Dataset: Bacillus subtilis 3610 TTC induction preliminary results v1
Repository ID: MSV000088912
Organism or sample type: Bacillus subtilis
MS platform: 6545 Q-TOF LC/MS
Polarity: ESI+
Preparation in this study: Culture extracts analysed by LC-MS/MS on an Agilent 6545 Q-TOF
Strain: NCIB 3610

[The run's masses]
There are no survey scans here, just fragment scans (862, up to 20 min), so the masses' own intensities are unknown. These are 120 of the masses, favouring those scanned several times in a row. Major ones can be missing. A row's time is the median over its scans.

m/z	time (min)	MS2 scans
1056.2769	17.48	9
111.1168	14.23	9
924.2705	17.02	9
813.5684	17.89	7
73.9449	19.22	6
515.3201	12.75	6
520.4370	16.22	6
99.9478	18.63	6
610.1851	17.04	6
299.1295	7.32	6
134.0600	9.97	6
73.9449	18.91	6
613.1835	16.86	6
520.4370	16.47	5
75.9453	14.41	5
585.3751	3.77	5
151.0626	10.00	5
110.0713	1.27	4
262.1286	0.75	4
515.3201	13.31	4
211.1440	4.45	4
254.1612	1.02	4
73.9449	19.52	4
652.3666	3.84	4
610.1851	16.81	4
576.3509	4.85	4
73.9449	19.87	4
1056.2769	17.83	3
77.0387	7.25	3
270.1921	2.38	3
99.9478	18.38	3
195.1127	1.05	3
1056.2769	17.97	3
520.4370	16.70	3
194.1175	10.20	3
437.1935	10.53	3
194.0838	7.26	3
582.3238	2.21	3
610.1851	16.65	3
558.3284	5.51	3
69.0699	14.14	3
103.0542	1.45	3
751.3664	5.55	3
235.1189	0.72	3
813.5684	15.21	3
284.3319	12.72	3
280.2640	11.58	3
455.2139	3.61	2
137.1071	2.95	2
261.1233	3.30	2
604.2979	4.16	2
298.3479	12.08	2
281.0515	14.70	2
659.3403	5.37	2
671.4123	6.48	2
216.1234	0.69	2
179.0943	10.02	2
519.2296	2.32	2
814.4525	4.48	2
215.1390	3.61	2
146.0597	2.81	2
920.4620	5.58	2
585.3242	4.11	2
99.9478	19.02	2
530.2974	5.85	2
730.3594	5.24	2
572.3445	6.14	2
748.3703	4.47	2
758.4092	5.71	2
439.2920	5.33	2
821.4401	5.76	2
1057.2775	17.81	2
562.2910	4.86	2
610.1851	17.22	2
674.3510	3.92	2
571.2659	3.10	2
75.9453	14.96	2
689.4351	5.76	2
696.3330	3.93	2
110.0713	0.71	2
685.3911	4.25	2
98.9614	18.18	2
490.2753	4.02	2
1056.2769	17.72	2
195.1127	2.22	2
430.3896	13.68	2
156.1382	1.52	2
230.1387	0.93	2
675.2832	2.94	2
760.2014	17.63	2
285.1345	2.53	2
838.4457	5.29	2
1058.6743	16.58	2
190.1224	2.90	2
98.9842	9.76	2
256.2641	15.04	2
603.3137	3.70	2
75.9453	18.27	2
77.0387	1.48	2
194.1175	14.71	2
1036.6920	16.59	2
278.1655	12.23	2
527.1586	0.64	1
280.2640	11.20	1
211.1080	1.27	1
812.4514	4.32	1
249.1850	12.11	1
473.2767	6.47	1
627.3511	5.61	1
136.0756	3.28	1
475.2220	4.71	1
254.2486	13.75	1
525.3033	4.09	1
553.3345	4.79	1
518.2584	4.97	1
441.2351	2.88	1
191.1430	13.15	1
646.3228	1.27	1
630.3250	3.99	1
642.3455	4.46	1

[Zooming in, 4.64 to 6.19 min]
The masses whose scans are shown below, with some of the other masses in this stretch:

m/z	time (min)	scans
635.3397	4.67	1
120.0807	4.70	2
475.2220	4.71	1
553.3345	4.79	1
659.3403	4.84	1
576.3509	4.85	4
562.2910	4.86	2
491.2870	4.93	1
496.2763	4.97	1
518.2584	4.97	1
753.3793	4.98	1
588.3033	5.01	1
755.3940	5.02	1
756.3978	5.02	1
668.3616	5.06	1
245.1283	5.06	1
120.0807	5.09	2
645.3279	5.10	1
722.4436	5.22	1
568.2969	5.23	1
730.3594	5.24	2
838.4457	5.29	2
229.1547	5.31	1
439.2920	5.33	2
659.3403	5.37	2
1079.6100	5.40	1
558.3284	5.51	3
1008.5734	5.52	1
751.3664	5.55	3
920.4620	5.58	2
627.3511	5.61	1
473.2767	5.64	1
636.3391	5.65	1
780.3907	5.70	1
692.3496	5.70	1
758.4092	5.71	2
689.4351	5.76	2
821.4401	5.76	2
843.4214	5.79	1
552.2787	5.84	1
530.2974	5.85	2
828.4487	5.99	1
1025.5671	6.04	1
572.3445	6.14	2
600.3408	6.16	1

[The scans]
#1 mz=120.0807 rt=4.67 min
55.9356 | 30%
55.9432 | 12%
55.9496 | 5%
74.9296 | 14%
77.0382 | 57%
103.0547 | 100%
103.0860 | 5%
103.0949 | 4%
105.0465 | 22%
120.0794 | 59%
Ion formula C8H10N+; adduct and structure open. A better scan would help confirm this.
Assigned peaks:
77.0382 = C6H5+ loss of C2H5N
103.0547 = C8H7+ loss of NH3
120.0794 = C8H10N+ (precursor)

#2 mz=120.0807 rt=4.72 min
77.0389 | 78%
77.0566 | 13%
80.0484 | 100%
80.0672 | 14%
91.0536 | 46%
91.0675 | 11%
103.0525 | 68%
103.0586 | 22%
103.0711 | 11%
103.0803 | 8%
Ion formula C8H10N+; adduct and structure open.
Assigned peaks:
77.0389 = C6H5+ loss of C2H5N
80.0484 = C5H6N+ loss of C3H4
91.0536 = C7H7+ loss of CH3N

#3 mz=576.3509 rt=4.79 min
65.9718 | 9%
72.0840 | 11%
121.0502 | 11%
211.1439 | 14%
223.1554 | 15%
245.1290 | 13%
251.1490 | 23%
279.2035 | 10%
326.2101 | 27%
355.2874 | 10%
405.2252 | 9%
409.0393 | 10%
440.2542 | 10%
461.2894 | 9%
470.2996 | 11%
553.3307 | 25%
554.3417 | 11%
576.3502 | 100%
Best ion formula, uncertain: C28H46N7O6+. A better scan would help confirm this.
Assigned peaks:
211.1439 = C11H19N2O2+
223.1554 = C11H19N4O+
245.1290 = C14H17N2O2+
279.2035 = C11H27N4O4+
440.2542 = C25H34N3O4+
576.3502 = C28H46N7O6+ (precursor)
Structure candidates for C28H45N7O6 [M+H]+, most likely first:
CC(C)CC(NC(=O)C1CCCN1C(=O)C(CC(C)C)NC(=O)C(N)Cc1cnc[nH]1)C(=O)N1CCCC1C(=O)O: 0.09
CC(C)CC(N)C(=O)NC(Cc1cnc[nH]1)C(=O)N1CCCC1C(=O)NC(CC(C)C)C(=O)N1CCCC1C(=O)O (in silico): 0.05
CCC(C)C(NC(=O)C1CCCN1C(=O)C(NC(=O)C(N)Cc1cnc[nH]1)C(C)CC)C(=O)N1CCCC1C(=O)O (in silico): 0.04
none of these: 0.82

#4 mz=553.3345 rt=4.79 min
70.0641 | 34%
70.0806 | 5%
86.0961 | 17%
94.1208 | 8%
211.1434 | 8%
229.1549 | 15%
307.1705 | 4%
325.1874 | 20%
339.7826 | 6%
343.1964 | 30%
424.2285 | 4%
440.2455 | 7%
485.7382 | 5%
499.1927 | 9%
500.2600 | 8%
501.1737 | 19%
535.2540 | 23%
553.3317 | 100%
Best ion formula, uncertain: C26H45N6O7+.
Assigned peaks:
70.0641 = C4H8N+
86.0961 = C5H12N+
211.1434 = C11H19N2O2+
229.1549 = C11H21N2O3+
307.1705 = C10H23N6O5+
325.1874 = C15H25N4O4+
343.1964 = C15H27N4O5+
553.3317 = C26H45N6O7+ (precursor)
Structure candidates for C26H44N6O7 [M+H]+, most likely first:
CCC(C)C(NC(=O)C(N)CC(N)=O)C(=O)N1CCCC1C(=O)N1CCCC1C(=O)NC(CC(C)C)C(=O)O: 0.20
CC(C)CC(N)C(=O)N1CCCC1C(=O)NC(C(=O)N1CCCC1C(=O)NC(CCC(N)=O)C(=O)O)C(C)C: 0.05
CCC(C)C(NC(=O)C1CCCN1)C(=O)NC(CC(N)=O)C(=O)N1CCCC1C(=O)NC(CC(C)C)C(=O)O (in silico): 0.04
none of these: 0.71

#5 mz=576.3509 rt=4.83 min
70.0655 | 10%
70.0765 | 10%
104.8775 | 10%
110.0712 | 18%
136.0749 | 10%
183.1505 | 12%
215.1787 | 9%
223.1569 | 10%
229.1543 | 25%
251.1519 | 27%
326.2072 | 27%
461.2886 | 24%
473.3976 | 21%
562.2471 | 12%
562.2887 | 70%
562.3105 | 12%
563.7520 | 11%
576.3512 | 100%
Best ion formula, uncertain: C28H46N7O6+.
Assigned peaks:
70.0655 = C4H8N+
110.0712 = C5H8N3+
136.0749 = C8H10NO+
215.1787 = C16H23+
223.1569 = C13H21NO2+•
229.1543 = C11H21N2O3+
251.1519 = C14H21NO3+•
576.3512 = C28H46N7O6+ (precursor)
Structure candidates for C28H45N7O6 [M+H]+, most likely first:
CC(C)CC(NC(=O)C1CCCN1C(=O)C(CC(C)C)NC(=O)C(N)Cc1cnc[nH]1)C(=O)N1CCCC1C(=O)O: 0.20
CCC(C)C(NC(=O)C1CCCN1C(=O)C(NC(=O)C(N)Cc1cnc[nH]1)C(C)CC)C(=O)N1CCCC1C(=O)O (in silico): 0.04
CC(C)CC(N)C(=O)NC(Cc1cnc[nH]1)C(=O)N1CCCC1C(=O)NC(CC(C)C)C(=O)N1CCCC1C(=O)O (in silico): 0.04
none of these: 0.72

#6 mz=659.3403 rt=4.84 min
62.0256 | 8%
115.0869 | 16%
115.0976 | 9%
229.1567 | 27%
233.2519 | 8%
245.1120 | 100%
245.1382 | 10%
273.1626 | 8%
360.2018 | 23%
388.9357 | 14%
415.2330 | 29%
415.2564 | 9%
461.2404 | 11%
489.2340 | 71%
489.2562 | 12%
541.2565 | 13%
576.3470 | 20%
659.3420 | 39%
Best ion formula, uncertain: C32H47N6O9+.
Assigned peaks:
115.0869 = C5H11N2O+
115.0976 = C4H11N4+
229.1567 = C14H19N3+•
245.1120 = C10H17N2O5+
273.1626 = C21H21+
489.2340 = C24H33N4O7+
659.3420 = C32H47N6O9+ (precursor)
Structure candidates for C32H46N6O9 [M+H]+, most likely first:
CC(NC(=O)C(N)C(C)C)C(=O)N1CCCC1C(=O)NC(Cc1ccccc1)C(=O)N1CCCC1C(=O)NC(CCC(=O)O)C(=O)O: 0.20
none of these: 0.80

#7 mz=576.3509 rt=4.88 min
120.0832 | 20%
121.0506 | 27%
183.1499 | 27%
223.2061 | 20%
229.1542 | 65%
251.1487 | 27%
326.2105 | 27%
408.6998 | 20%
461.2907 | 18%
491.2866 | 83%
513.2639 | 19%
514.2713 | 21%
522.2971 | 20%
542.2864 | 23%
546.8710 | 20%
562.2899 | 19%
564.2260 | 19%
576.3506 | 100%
Best ion formula, uncertain: C28H46N7O6+. A better scan would help confirm this.
Assigned peaks:
121.0506 = C5H5N4+
183.1499 = C10H19N2O+
223.2061 = C15H27O+
229.1542 = C11H21N2O3+
491.2866 = C25H39N4O6+ loss of C3H7N3
522.2971 = C28H38N6O4+•
576.3506 = C28H46N7O6+ (precursor)
Structure candidates for C28H45N7O6 [M+H]+, most likely first:
CC(C)CC(NC(=O)C1CCCN1C(=O)C(CC(C)C)NC(=O)C(N)Cc1cnc[nH]1)C(=O)N1CCCC1C(=O)O: 0.12
CCC(C)C(NC(=O)C1CCCN1C(=O)C(NC(=O)C(N)Cc1cnc[nH]1)C(C)CC)C(=O)N1CCCC1C(=O)O (in silico): 0.06
CC(C)CC(N)C(=O)NC(Cc1cnc[nH]1)C(=O)N1CCCC1C(=O)NC(CC(C)C)C(=O)N1CCCC1C(=O)O (in silico): 0.05
none of these: 0.77

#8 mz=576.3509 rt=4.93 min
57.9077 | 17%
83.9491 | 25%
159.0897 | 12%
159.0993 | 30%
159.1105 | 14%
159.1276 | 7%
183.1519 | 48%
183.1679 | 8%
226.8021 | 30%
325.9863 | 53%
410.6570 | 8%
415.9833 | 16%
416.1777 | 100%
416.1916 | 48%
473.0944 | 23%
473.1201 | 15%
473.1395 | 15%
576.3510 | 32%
Best ion formula, uncertain: C28H46N7O6+. A better scan would help confirm this.

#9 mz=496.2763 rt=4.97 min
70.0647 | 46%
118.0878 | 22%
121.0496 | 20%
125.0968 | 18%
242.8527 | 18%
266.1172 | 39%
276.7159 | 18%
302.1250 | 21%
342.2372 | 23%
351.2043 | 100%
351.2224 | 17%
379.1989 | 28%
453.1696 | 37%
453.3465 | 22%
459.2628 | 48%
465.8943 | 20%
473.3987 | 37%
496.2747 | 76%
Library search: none. No formula scored well.

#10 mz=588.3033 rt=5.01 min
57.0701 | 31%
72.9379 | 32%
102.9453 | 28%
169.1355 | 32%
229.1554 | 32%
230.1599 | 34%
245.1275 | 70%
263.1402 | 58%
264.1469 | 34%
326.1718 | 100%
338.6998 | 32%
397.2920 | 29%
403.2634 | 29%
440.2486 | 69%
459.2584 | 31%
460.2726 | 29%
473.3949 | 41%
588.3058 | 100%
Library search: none. No formula scored well. Neutral losses: C5H7NO3 to 459.2584.

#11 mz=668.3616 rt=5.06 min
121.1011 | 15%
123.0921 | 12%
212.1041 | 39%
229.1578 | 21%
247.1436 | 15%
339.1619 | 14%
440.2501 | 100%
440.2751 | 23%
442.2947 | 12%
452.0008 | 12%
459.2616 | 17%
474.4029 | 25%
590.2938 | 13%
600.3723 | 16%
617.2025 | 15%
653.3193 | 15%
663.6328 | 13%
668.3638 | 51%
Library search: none. No formula scored well.

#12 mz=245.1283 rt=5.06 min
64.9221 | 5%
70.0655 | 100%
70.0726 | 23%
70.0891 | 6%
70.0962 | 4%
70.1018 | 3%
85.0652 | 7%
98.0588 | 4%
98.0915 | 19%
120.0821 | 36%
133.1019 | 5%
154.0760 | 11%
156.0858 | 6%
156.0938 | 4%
Tentatively cyclo(L-Phe-D-Pro), O=C1NC(Cc2ccccc2)C(=O)N2CCCC12 or a related isomer (C14H16N2O2, [M+H]+). Likely class: Carboxylic acids and derivatives.
Assigned peaks:
70.0655 = C4H8N+
85.0652 = C5H9O+
133.1019 = C10H13+
Structure candidates for C14H16N2O2 [M+H]+, most likely first:
cyclo(L-Phe-D-Pro), O=C1NC(Cc2ccccc2)C(=O)N2CCCC12: 0.44
none of these: 0.56

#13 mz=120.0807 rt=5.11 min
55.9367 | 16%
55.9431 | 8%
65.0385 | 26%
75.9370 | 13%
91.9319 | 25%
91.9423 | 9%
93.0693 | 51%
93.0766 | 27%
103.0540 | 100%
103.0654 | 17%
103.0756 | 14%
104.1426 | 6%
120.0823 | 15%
Ion formula C8H10N+; adduct and structure open.
Assigned peaks:
65.0385 = C5H5+ loss of C3H5N
93.0693 = C7H9+ loss of HCN
103.0540 = C8H7+ loss of NH3

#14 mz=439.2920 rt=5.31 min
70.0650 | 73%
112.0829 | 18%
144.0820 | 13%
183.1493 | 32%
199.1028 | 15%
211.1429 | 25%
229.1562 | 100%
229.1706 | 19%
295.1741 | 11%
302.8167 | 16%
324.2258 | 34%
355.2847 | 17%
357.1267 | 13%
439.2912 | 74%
Best ion formula, uncertain: C22H39N4O5+.
Assigned peaks:
70.0650 = C4H8N+
183.1493 = C10H19N2O+
199.1028 = C4H15N4O5+
211.1429 = C11H19N2O2+
229.1562 = C14H19N3+•
229.1706 = C15H21N2+
324.2258 = C17H30N3O3+
439.2912 = C22H39N4O5+ (precursor)

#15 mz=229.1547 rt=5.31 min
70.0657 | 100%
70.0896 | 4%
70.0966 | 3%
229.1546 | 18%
C11H21N2O3+; most likely C11H20N2O3 as [M+H]+. No structure assigned.
Assigned peaks:
70.0657 = C4H8N+
229.1546 = C11H21N2O3+ (precursor)
Structure candidates for C11H20N2O3 [M+H]+, most likely first:
Pro-ile, CCC(C)C(NC(=O)C1CCCN1)C(=O)O: 0.16
none of these: 0.84

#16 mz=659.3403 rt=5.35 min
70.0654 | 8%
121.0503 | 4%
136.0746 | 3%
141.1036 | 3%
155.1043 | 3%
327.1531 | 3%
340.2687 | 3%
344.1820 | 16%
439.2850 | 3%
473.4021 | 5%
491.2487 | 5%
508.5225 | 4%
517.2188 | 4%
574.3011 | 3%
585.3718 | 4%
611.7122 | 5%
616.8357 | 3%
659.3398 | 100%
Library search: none. No formula scored well.

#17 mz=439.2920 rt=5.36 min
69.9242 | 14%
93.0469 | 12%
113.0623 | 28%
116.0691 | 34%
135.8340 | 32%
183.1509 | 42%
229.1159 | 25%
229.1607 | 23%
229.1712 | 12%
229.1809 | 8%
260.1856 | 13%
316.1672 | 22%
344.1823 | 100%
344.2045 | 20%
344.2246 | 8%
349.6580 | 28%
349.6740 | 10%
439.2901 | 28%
Best ion formula, uncertain: C22H39N4O5+. A better scan would help confirm this. Much of the strong signal is not assigned to this ion.

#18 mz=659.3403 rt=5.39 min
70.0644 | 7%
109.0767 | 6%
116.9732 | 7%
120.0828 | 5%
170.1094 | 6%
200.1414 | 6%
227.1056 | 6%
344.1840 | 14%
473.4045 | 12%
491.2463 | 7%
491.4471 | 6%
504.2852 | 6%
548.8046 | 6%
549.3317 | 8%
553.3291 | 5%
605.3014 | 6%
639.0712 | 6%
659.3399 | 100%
Best ion formula, uncertain: C32H47N6O9+. This spectrum alone may not be enough to confirm it.
Assigned peaks:
70.0644 = C4H8N+
109.0767 = C6H9N2+
170.1094 = C13H14+•
227.1056 = C15H15O2+
491.2463 = C19H35N6O9+
504.2852 = C30H38N3O4+
605.3014 = C29H43N5O9+•
659.3399 = C32H47N6O9+ (precursor)
Structure candidates for C32H46N6O9 [M+H]+, most likely first:
CC(N)C(=O)N1CCCC1C(=O)NC(Cc1ccccc1)C(=O)N1CCCC1C(=O)NC(CCC(=O)O)C(=O)NC(C(=O)O)C(C)C (in silico): 0.14
none of these: 0.86

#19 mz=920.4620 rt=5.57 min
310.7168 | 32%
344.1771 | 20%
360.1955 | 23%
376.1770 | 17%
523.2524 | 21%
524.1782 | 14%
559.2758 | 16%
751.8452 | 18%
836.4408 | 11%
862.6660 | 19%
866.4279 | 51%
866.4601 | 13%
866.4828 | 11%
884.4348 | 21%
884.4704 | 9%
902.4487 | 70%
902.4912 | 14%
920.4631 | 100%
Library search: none. No formula scored well. Neutral losses: H2O to 902.4487, 3 H2O to 866.4279.

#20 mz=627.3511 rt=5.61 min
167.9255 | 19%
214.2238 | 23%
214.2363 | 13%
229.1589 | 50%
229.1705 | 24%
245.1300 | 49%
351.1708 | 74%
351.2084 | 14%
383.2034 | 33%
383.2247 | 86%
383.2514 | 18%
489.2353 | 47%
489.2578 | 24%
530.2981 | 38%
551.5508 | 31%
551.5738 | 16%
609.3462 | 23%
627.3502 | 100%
C32H47N6O7+; most likely C32H46N6O7 as [M+H]+. No structure assigned.
Assigned peaks:
229.1589 = C16H21O+
229.1705 = C15H21N2+
351.1708 = C21H23N2O3+
351.2084 = C22H27N2O2+
383.2034 = C16H27N6O5+
383.2247 = C13H31N6O7+
489.2578 = C26H37N2O7+
530.2981 = C27H40N5O6+ loss of C5H7NO
627.3502 = C32H47N6O7+ (precursor)
Structure candidates for C32H46N6O7 [M+H]+, most likely first:
Isoleucine, L-prolyl-phenylalanyl-prolylglycyl-prolyl-, CCC(C)C(NC(=O)C1CCCN1C(=O)CNC(=O)C1CCCN1C(=O)C(Cc1ccccc1)NC(=O)C1CCCN1)C(=O)O: 0.38
none of these: 0.62

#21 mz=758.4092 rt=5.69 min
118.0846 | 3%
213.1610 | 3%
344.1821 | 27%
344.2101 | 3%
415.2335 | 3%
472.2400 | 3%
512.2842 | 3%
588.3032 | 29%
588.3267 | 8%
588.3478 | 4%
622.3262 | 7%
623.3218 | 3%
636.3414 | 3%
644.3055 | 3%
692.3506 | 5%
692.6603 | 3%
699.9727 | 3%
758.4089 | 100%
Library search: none. Formula candidates: C39H61NNaO12+, score 0.13.

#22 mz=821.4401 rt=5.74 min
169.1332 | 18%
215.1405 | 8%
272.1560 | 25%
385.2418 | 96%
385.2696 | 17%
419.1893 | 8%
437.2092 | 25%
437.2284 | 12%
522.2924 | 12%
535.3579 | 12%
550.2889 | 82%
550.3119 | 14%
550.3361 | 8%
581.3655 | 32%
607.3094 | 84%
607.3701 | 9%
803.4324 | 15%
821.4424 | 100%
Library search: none. No formula scored well. Neutral losses: H2O to 803.4324.

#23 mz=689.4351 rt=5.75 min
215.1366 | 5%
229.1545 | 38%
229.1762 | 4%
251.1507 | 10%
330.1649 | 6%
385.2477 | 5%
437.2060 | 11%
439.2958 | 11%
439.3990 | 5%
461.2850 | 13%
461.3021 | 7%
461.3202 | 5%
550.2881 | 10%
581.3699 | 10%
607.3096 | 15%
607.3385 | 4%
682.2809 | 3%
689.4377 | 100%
Best ion formula, uncertain: C34H57N8O7+.
Assigned peaks:
229.1545 = C11H21N2O3+
229.1762 = C9H21N6O+
251.1507 = C12H19N4O2+
439.3990 = C25H51N4O2+
550.2881 = C24H38N8O7+•
689.4377 = C34H57N8O7+ (precursor)
Structure candidates for C34H56N8O7 [M+H]+, most likely first:
CC(C)CC(NC(=O)C1CCCN1C(=O)C(CC(C)C)NC(=O)C1CCCN1C(=O)C(CC(C)C)NC(=O)C(N)Cc1cnc[nH]1)C(=O)O: 0.37
CC(C)CC(N)C(=O)NC(Cc1cnc[nH]1)C(=O)NC(CC(C)C)C(=O)N1CCCC1C(=O)NC(CC(C)C)C(=O)N1CCCC1C(=O)O: 0.06
none of these: 0.57

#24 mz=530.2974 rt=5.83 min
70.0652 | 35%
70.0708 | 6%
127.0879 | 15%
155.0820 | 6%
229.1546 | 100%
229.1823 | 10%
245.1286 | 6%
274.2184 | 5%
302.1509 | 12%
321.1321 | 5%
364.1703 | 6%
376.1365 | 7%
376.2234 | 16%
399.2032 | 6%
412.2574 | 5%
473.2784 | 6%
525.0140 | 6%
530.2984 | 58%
C27H40N5O6+; most likely C27H39N5O6 as [M+H]+. No structure assigned. Likely class: Polypeptides.
Assigned peaks:
70.0652 = C4H8N+
155.0820 = C7H11N2O2+
229.1546 = C11H21N2O3+
229.1823 = C16H23N+•
245.1286 = C14H17N2O2+
321.1321 = C17H21O6+
376.2234 = C20H30N3O4+
399.2032 = C21H27N4O4+
473.2784 = C25H37N4O5+ loss of C2H3NO
530.2984 = C27H40N5O6+ (precursor)
Structure candidates for C27H39N5O6 [M+H]+, most likely first:
CCC(C)C(NC(=O)C1CCCN1C(=O)C(Cc1ccccc1)NC(=O)C1CCCN1C(=O)CN)C(=O)O: 0.49
CC(C)CC(NC(=O)C1CCCN1C(=O)C(Cc1ccccc1)NC(=O)C1CCCN1C(=O)CN)C(=O)O: 0.21
none of these: 0.30

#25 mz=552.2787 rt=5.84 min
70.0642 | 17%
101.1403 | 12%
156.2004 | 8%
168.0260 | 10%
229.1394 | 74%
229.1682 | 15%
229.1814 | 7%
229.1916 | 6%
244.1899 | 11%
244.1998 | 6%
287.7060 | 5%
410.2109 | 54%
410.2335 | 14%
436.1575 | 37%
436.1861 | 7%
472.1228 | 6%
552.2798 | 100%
Appears at about the same time as scan 24, and the two masses fit one molecule, C27H39N5O6, as [M+H]+ there and [M+Na]+ here. The ion is then C27H39N5NaO6+.
Assigned peaks:
70.0642 = C4H8N+
229.1682 = C13H22N2Na+
244.1899 = C13H26NO3+
436.1575 = C20H23N5NaO5+
552.2798 = C27H39N5NaO6+ (precursor)

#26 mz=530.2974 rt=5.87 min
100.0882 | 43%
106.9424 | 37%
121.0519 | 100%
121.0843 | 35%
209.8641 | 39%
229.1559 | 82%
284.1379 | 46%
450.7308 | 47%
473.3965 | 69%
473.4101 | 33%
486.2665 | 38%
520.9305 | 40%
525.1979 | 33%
Ion formula C27H40N5O6+; adduct and structure open. A better scan would help confirm this.

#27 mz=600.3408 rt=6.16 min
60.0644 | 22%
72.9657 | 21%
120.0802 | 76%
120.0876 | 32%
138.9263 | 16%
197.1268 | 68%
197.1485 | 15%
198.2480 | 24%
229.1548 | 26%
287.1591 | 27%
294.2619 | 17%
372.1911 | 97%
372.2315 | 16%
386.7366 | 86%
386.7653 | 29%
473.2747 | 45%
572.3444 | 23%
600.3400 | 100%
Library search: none. No formula scored well. Neutral losses: CO to 572.3444.

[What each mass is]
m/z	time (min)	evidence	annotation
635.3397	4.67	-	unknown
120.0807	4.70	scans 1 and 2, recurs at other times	probably C8H10N+ (perhaps background, or a peak's tail)
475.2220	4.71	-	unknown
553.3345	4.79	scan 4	tentatively C26H45N6O7+
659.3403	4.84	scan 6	tentatively C32H47N6O9+
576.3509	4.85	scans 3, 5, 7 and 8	tentatively C28H46N7O6+
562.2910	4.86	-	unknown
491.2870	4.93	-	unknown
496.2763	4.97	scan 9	unknown
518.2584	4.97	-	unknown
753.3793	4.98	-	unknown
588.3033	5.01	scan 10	unknown
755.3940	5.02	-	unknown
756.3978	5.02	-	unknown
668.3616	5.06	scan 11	unknown
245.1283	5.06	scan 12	tentatively cyclo(L-Phe-D-Pro) or an isomer, C14H16N2O2 [M+H]+
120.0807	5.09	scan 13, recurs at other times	C8H10N+ (perhaps background, or a peak's tail)
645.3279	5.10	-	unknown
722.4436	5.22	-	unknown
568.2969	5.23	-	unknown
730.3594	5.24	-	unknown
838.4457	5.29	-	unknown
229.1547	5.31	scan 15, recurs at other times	probably C11H20N2O3 [M+H]+ (perhaps background, or a peak's tail)
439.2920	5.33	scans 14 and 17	tentatively C22H39N4O5+
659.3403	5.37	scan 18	tentatively C32H47N6O9+
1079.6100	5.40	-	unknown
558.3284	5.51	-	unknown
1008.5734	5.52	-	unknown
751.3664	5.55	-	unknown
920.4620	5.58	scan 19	unknown
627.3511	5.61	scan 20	probably C32H46N6O7 [M+H]+
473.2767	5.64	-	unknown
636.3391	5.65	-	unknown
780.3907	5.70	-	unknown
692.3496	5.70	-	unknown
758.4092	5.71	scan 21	unknown
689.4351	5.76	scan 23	tentatively C34H57N8O7+
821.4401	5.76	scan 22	unknown
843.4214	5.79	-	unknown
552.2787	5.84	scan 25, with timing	probably [M+Na]+ of the molecule that gives 530.2974 (C27H39N5O6)
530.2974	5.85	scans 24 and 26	probably C27H39N5O6 [M+H]+
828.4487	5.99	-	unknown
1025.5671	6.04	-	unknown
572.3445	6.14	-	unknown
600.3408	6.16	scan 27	unknown

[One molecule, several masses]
- At 5.85 min, 2 masses probably come from one molecule, C27H39N5O6: 530.2974 [M+H]+ and 552.2787 [M+Na]+.